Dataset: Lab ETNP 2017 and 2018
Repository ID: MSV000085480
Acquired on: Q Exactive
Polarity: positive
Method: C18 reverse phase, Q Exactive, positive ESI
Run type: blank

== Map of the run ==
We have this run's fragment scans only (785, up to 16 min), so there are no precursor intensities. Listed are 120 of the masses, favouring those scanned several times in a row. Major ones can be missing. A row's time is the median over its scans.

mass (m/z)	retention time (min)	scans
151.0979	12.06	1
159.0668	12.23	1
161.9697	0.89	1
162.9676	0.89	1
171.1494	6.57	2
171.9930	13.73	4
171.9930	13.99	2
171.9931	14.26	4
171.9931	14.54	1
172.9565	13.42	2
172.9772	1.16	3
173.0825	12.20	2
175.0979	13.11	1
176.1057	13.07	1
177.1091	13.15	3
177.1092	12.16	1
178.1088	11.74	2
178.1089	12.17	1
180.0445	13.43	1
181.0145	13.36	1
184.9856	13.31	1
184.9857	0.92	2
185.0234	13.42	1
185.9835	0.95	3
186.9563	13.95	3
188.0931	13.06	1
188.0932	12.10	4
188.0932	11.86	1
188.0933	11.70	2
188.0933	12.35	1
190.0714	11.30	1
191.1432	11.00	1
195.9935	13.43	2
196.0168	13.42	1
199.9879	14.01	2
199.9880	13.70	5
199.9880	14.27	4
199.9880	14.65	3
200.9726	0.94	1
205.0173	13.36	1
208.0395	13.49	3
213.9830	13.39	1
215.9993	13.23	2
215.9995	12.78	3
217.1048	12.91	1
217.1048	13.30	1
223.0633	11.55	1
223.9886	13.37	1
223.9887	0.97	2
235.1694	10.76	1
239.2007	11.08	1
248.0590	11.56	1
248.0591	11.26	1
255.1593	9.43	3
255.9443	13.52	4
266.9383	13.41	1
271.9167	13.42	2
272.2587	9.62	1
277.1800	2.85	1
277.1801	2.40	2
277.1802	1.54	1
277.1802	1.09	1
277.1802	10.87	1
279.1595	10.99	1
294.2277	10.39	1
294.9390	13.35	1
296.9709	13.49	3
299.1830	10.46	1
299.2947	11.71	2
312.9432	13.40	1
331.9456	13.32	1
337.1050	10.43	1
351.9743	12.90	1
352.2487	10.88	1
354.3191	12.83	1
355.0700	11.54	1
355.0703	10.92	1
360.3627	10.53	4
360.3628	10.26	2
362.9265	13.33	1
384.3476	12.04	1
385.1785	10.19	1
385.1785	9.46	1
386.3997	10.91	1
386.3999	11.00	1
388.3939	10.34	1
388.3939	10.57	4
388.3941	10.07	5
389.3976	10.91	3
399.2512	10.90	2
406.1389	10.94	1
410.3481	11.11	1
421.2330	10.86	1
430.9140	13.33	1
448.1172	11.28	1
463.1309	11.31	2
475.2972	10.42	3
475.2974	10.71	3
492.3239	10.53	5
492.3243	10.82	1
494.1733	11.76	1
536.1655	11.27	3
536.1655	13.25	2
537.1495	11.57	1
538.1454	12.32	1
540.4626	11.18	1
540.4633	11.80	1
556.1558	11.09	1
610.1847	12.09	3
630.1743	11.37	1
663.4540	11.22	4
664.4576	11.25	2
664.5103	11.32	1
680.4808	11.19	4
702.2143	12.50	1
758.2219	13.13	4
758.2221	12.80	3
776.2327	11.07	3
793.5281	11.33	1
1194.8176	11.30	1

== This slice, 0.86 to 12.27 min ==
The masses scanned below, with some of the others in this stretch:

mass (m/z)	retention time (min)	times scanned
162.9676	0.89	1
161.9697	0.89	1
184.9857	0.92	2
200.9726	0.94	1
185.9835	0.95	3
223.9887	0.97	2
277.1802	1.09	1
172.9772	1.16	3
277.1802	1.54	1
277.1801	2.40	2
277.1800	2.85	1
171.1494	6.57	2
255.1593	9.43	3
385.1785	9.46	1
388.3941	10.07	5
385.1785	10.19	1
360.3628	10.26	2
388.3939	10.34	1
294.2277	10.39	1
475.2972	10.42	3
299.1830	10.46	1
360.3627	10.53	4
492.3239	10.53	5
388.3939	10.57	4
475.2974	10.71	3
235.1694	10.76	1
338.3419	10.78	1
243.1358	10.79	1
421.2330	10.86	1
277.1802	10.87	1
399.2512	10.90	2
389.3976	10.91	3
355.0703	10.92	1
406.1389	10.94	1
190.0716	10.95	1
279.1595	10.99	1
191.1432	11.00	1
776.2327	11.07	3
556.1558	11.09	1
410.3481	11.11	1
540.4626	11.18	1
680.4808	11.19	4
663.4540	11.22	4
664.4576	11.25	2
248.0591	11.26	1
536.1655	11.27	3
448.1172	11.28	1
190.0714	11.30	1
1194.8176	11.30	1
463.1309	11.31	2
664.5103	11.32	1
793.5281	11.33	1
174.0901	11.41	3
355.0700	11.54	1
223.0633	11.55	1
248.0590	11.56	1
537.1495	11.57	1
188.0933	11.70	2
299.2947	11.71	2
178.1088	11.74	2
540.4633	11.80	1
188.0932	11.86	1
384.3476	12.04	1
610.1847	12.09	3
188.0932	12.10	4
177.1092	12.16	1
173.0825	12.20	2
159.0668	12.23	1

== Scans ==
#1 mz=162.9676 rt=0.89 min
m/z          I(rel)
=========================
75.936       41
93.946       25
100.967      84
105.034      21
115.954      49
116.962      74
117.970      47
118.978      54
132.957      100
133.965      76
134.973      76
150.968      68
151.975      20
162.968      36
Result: Reads as inorganic or metal-containing ion. Estimated probability 0.80.

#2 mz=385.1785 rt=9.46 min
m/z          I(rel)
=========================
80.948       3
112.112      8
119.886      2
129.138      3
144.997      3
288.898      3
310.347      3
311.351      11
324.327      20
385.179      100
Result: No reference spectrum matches. No confident formula. Small ions: 129.138 C7H17N2+, 112.112 C7H14N+.

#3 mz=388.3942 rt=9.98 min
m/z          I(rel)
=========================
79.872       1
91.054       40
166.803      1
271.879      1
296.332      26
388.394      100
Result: [M]+ of C27H50N; a weak lead is N-Benzyldimethylstearyl ammonium, CCCCCCCCCCCCCCCCCC[N+](C)(C)Cc1ccccc1 or something close to it. Estimated probability 0.63. Likely class: Benzene and substituted derivatives.
Fragment ions:
388.394 C27H50N+ precursor
296.332 C20H42N+ (C7H8 lost)
91.054 C7H7+

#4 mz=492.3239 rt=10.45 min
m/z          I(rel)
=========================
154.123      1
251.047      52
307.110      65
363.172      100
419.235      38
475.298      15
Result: [M+NH4]+ of C28H43O4P; a weak lead is bis(2,4-ditert-butylphenyl) hydrogen phosphate, CC(C)(C)c1ccc(OP(=O)(O)Oc2ccc(C(C)(C)C)cc2C(C)(C)C)c(C(C)(C)C)c1 or something close to it. Estimated probability 0.51. Likely class: Organic phosphoric acids and derivatives.
Fragment ions:
475.298 C28H44O4P+ (NH3 lost)
419.235 C24H36O4P+ (C4H11N lost)
363.172 C20H28O4P+ (C8H19N lost)
307.110 C16H20O4P+ (C12H27N lost)
251.047 C12H12O4P+
Candidates for C28H43O4P [M+NH4]+, with the chance of each:
0.38 bis(2,4-ditert-butylphenyl) hydrogen phosphate, CC(C)(C)c1ccc(OP(=O)(O)Oc2ccc(C(C)(C)C)cc2C(C)(C)C)c(C(C)(C)C)c1
0.04 bis(2,6-ditert-butylphenyl) hydrogen phosphate, CC(C)(C)c1cccc(C(C)(C)C)c1OP(=O)(O)Oc1c(C(C)(C)C)cccc1C(C)(C)C
0.03 bis(3,5-ditert-butylphenyl) hydrogen phosphate, CC(C)(C)c1cc(OP(=O)(O)Oc2cc(C(C)(C)C)cc(C(C)(C)C)c2)cc(C(C)(C)C)c1
0.55 other

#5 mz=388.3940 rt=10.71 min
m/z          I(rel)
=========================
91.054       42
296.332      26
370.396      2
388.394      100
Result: [M]+ of C27H50N; a weak lead is N-Benzyldimethylstearyl ammonium, CCCCCCCCCCCCCCCCCC[N+](C)(C)Cc1ccccc1 or something close to it. Estimated probability 0.63. Likely class: Benzene and substituted derivatives.
Fragment ions:
388.394 C27H50N+ precursor
296.332 C20H42N+ (C7H8 lost)
91.054 C7H7+

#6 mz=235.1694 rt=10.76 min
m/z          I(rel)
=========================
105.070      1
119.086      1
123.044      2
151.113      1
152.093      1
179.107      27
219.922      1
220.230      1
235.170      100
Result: Likely 3,5-Ditert-butyl-4-hydroxybenzaldehyde, CC(C)(C)c1cc(C=O)cc(C(C)(C)C)c1O (C15H22O2, [M+H]+). Estimated probability 0.87.
Fragment ions:
235.170 C15H23O2+ precursor
179.107 C11H15O2+ (piece *c1cc(C=O)cc(C(C)(C)C)c1O)
123.044 C7H7O2+ (C8H16 lost)
Candidates for C15H22O2 [M+H]+, with the chance of each:
0.87 3,5-Ditert-butyl-4-hydroxybenzaldehyde, CC(C)(C)c1cc(C=O)cc(C(C)(C)C)c1O
0.07 3,5-Di-tert-butylsalicylaldehyde, CC(C)(C)c1cc(C=O)c(O)c(C(C)(C)C)c1
0.06 other

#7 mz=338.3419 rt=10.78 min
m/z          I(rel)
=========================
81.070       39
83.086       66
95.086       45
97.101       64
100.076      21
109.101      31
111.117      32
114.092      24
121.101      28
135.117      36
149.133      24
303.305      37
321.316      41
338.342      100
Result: Ion C22H44NO+, likely [M+H]+ of C22H43NO; structure open. Estimated probability 0.98. Likely class: Fatty Acyls.
Fragment ions:
338.342 C22H44NO+ precursor
321.316 C22H41O+ (NH3 lost)
303.305 C22H39+ (H2O + NH3 lost)
149.133 C11H17+
135.117 C10H15+
121.101 C9H13+
114.092 C6H12NO+
111.117 C8H15+
109.101 C8H13+
100.076 C5H10NO+
97.101 C7H13+
95.086 C7H11+
83.086 C6H11+
81.070 C6H9+

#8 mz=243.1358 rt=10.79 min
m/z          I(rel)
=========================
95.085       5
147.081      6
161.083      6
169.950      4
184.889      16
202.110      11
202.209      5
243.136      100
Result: The ion is C14H20NaO2+. This ion alone may not settle the call.

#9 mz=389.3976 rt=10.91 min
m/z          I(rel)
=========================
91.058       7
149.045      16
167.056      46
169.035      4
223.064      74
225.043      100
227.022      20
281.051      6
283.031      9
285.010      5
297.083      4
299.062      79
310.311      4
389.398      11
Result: Reads as siloxane background ion. Estimated probability 0.95.

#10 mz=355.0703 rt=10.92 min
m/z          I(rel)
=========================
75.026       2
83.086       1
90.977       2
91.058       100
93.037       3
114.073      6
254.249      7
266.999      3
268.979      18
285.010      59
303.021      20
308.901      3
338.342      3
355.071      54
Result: Reads as siloxane background ion. Estimated probability 0.95.

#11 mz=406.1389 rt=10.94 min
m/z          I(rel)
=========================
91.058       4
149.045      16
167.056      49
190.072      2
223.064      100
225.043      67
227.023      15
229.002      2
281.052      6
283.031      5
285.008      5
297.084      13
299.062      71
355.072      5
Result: Reads as siloxane background ion. Estimated probability 0.95.

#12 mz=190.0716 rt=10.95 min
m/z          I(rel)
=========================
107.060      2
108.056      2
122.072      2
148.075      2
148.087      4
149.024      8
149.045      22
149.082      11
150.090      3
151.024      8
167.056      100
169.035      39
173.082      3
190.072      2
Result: Reads as siloxane background ion. Estimated probability 0.95.

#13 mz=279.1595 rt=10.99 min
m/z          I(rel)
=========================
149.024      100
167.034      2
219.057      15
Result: Ion C16H23O4+, likely [M+H]+ of C16H22O4; structure open. Estimated probability 0.77. Likely class: Benzene and substituted derivatives.
Fragment ions:
149.024 C8H5O3+ (C8H18O lost)

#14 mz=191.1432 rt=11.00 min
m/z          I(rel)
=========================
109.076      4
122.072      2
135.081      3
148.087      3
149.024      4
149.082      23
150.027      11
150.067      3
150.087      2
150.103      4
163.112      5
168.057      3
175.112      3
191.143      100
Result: Best ion formula, uncertain: C13H19O+. Possibly formed in the source.

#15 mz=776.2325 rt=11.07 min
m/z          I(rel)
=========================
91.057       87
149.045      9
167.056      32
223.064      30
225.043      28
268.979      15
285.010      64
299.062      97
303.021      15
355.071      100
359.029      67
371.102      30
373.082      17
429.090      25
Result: Reads as siloxane background ion. Estimated probability 0.95.

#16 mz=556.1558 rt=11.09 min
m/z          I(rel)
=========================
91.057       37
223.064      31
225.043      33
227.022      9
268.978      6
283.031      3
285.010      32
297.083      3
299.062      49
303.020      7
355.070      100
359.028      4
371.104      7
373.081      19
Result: Reads as siloxane background ion. Estimated probability 0.95.

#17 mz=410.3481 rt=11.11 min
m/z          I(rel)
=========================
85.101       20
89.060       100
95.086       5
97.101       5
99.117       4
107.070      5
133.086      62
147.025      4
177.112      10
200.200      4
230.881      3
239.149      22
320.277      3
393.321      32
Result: [M+NH4]+ of C21H44O6; a weak lead is 2-[2-[2-[2-(2-undecoxyethoxy)ethoxy]ethoxy]ethoxy]ethanol, CCCCCCCCCCCOCCOCCOCCOCCOCCO or something close to it. Estimated probability 0.65. Likely class: Organooxygen compounds.
Fragment ions:
393.321 C21H45O6+ (NH3 lost)
239.149 C10H23O6+ (C11H25N lost)
200.200 C12H26NO+
107.070 C4H11O3+
97.101 C7H13+
95.086 C7H11+
85.101 C6H13+

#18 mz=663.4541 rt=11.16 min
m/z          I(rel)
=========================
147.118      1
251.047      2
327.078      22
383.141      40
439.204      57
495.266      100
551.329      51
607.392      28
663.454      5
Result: Neutral formula C42H63O4P ([M+H]+); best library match Tris(2,4-di-tert-butylphenyl)phosphate, SMILES CC(C)(C)c1ccc(OP(=O)(Oc2ccc(C(C)(C)C)cc2C(C)(C)C)Oc2ccc(C(C)(C)C)cc2C(C)(C)C)c(C(C)(C)C)c1. Isomers are not excluded. Compound class: Organic acids and derivatives / Organic phosphoric acids and derivatives.
Fragment ions:
663.454 C42H64O4P+ precursor
607.392 C38H56O4P+ (C4H8 lost)
551.329 C34H48O4P+ (C8H16 lost)
495.266 C30H40O4P+ (C12H24 lost)
439.204 C26H32O4P+
383.141 C22H24O4P+

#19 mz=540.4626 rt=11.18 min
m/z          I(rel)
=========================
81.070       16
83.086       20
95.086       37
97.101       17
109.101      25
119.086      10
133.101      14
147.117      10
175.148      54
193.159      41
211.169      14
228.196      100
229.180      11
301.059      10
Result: Best ion formula, uncertain: C32H62NO5+. Estimated probability 0.76.
Fragment ions:
229.180 C13H25O3+
228.196 C13H26NO2+
211.169 C13H23O2+
193.159 C13H21O+
175.148 C13H19+
147.117 C11H15+
133.101 C10H13+
119.086 C9H11+
109.101 C8H13+
97.101 C7H13+
95.086 C7H11+
83.086 C6H11+
81.070 C6H9+

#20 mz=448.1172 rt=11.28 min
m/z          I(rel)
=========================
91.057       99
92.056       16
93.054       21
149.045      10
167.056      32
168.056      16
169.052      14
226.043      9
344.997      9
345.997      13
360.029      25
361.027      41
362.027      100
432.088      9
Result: Reads as metal adduct ion. Estimated probability 0.54.

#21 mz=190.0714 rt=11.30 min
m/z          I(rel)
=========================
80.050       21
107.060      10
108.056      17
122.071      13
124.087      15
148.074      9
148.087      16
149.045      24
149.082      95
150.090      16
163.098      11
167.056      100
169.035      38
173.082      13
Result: Reads as siloxane background ion. Estimated probability 0.95.

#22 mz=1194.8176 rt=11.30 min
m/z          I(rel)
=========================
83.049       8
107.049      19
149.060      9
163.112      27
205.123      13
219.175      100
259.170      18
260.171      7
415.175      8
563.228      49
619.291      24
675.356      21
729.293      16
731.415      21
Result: Best ion formula, uncertain: C73H112NO12+. Estimated probability 0.69.
Fragment ions:
731.415 C44H59O9+
729.293 C41H45O12+
415.175 C23H27O7+
259.170 C17H23O2+
219.175 C15H23O+
205.123 C13H17O2+
163.112 C11H15O+
149.060 C9H9O2+
107.049 C7H7O+
83.049 C5H7O+

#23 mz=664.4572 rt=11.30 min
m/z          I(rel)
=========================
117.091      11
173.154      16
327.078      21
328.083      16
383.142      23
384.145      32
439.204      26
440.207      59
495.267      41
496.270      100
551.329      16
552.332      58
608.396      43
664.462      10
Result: The ion is C42H64O4P+. The selected precursor is its M+1 isotope peak.

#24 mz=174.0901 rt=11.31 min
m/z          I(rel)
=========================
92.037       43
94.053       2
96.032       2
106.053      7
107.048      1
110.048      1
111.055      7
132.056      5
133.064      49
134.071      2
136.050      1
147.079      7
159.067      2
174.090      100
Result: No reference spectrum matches. No confident formula. Precursor loses HCN to 147.079.

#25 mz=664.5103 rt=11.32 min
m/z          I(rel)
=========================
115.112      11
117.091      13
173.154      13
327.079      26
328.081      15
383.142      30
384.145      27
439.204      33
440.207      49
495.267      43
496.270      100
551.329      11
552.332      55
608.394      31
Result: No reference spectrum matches. No confident formula. Small ions: 173.154 C10H21O2+, 117.091 C6H13O2+.

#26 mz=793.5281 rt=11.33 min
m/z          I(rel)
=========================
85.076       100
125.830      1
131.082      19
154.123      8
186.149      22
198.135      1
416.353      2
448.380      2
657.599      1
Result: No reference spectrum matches. No confident formula. Small ions: 131.082 C5H11N2O2+, 85.076 C4H9N2+.

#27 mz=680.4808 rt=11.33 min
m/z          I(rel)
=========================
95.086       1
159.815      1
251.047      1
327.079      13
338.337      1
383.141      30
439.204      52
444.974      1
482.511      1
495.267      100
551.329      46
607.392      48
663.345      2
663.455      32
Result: Comes out with scan 18, and the two masses fit one molecule, C42H63O4P, as [M+H]+ there and [M+NH4]+ here. Likely Tris(2,4-di-tert-butylphenyl)phosphate, CC(C)(C)c1ccc(OP(=O)(Oc2ccc(C(C)(C)C)cc2C(C)(C)C)Oc2ccc(C(C)(C)C)cc2C(C)(C)C)c(C(C)(C)C)c1 (C42H63O4P, [M+NH4]+). Estimated probability 0.84. Likely class: Organic phosphoric acids and derivatives.
Fragment ions:
663.455 C42H64O4P+ (NH3 lost)
607.392 C38H56O4P+ (C4H11N lost)
551.329 C34H48O4P+ (C8H19N lost)
495.267 C30H40O4P+ (C12H27N lost)
439.204 C26H32O4P+
383.141 C22H24O4P+
Candidates for C42H63O4P [M+NH4]+, with the chance of each:
0.84 Tris(2,4-di-tert-butylphenyl)phosphate, CC(C)(C)c1ccc(OP(=O)(Oc2ccc(C(C)(C)C)cc2C(C)(C)C)Oc2ccc(C(C)(C)C)cc2C(C)(C)C)c(C(C)(C)C)c1
0.16 other

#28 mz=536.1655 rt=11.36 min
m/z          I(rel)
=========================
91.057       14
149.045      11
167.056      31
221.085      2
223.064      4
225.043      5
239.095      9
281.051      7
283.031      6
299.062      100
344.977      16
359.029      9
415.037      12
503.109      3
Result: Reads as siloxane background ion. Estimated probability 0.95.

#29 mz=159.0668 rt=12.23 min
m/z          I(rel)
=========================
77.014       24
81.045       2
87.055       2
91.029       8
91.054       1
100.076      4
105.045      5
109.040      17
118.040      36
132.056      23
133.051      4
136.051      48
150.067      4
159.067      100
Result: The ion is C8H7N4+. Estimated probability 0.94.
Fragment ions:
159.067 C8H7N4+ precursor
133.051 C6H5N4+ (C2H2 lost)
132.056 C7H6N3+ (HCN lost)
118.040 C6H4N3+ (C2H3N lost)
105.045 C6H5N2+ (C2H2N2 lost)
91.029 C5H3N2+ (C3H4N2 lost)
81.045 C4H5N2+ (C4H2N2 lost)
77.014 C4HN2+ (C4H6N2 lost)

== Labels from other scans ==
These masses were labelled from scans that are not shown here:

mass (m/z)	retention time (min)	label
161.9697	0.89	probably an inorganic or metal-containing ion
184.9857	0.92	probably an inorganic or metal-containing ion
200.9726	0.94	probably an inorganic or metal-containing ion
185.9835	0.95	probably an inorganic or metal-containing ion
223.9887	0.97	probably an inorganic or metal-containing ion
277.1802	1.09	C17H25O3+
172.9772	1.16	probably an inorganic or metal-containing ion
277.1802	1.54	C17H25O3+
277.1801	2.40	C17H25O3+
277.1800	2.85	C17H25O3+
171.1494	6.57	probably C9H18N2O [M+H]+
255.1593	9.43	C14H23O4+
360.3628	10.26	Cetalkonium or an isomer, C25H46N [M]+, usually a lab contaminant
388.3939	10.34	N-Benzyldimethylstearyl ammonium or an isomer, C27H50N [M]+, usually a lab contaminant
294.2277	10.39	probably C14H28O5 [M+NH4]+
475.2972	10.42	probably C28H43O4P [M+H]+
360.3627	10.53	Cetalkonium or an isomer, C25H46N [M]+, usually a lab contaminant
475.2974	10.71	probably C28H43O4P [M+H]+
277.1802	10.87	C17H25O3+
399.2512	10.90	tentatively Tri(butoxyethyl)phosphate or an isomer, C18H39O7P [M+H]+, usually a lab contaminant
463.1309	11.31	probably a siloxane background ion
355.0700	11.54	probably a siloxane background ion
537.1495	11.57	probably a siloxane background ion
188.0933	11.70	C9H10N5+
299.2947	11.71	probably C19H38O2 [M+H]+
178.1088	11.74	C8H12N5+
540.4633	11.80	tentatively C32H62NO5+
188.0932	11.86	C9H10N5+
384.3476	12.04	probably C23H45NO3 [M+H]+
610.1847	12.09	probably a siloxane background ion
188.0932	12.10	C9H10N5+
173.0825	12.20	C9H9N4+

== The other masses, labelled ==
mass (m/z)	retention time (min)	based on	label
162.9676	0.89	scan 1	probably an inorganic or metal-containing ion
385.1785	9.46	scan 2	not assigned
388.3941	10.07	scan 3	tentatively N-Benzyldimethylstearyl ammonium or an isomer, C27H50N [M]+, usually a lab contaminant
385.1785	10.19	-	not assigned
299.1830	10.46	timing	probably [M+Na]+ of the molecule that gives 294.2277 (C14H28O5)
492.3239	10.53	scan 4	tentatively bis(2,4-ditert-butylphenyl) hydrogen phosphate or an isomer, C28H43O4P [M+NH4]+, usually a lab contaminant
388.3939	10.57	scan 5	tentatively N-Benzyldimethylstearyl ammonium or an isomer, C27H50N [M]+, usually a lab contaminant
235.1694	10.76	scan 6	likely 3,5-Ditert-butyl-4-hydroxybenzaldehyde, C15H22O2 [M+H]+, usually a lab contaminant
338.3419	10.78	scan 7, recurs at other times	probably C22H43NO [M+H]+ (perhaps background, or a peak's tail)
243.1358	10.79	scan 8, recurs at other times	probably C14H20NaO2+ (perhaps background, or a peak's tail)
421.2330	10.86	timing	probably [M+Na]+ of the molecule that gives 399.2512 (tentatively Tri(butoxyethyl)phosphate or an isomer), usually a lab contaminant
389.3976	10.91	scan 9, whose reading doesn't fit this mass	not assigned
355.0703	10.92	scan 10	probably a siloxane background ion
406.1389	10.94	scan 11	probably a siloxane background ion
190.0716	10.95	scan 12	probably a siloxane background ion
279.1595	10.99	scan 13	probably C16H22O4 [M+H]+
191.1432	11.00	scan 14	tentatively C13H19O+
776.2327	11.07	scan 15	probably a siloxane background ion
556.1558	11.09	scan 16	probably a siloxane background ion
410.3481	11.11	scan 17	tentatively 2-[2-[2-[2-(2-undecoxyethoxy)ethoxy]ethoxy]ethoxy]ethanol or an isomer, C21H44O6 [M+NH4]+, usually a lab contaminant
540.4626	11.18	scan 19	tentatively C32H62NO5+
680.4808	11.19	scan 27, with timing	probably [M+NH4]+ of the molecule that gives 663.4540 (putatively Tris(2,4-di-tert-butylphenyl)phosphate), usually a lab contaminant
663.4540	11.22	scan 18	putatively Tris(2,4-di-tert-butylphenyl)phosphate, C42H63O4P [M+H]+, usually a lab contaminant
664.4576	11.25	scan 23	perhaps an isotope peak of C42H64O4P+
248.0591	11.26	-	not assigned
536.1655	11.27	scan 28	probably a siloxane background ion
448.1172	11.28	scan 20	probably a metal adduct ion
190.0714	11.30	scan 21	probably a siloxane background ion
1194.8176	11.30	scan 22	tentatively C73H112NO12+
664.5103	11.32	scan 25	not assigned
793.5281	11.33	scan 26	not assigned
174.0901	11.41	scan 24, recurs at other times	not assigned (perhaps background, or a peak's tail)
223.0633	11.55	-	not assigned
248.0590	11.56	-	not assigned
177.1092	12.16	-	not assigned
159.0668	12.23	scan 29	C8H7N4+

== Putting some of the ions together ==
- At 10.39 min, 2 masses probably come from one molecule, C14H28O5: 294.2277 [M+NH4]+ and 299.1830 [M+Na]+.
- At 10.90 min, 2 masses probably come from one molecule, tentatively Tri(butoxyethyl)phosphate or an isomer (C18H39O7P), usually a lab contaminant: 399.2512 [M+H]+ and 421.2330 [M+Na]+.
- At 11.22 min, 2 masses probably come from one molecule, putatively Tris(2,4-di-tert-butylphenyl)phosphate (C42H63O4P), usually a lab contaminant: 663.4540 [M+H]+ and 680.4808 [M+NH4]+.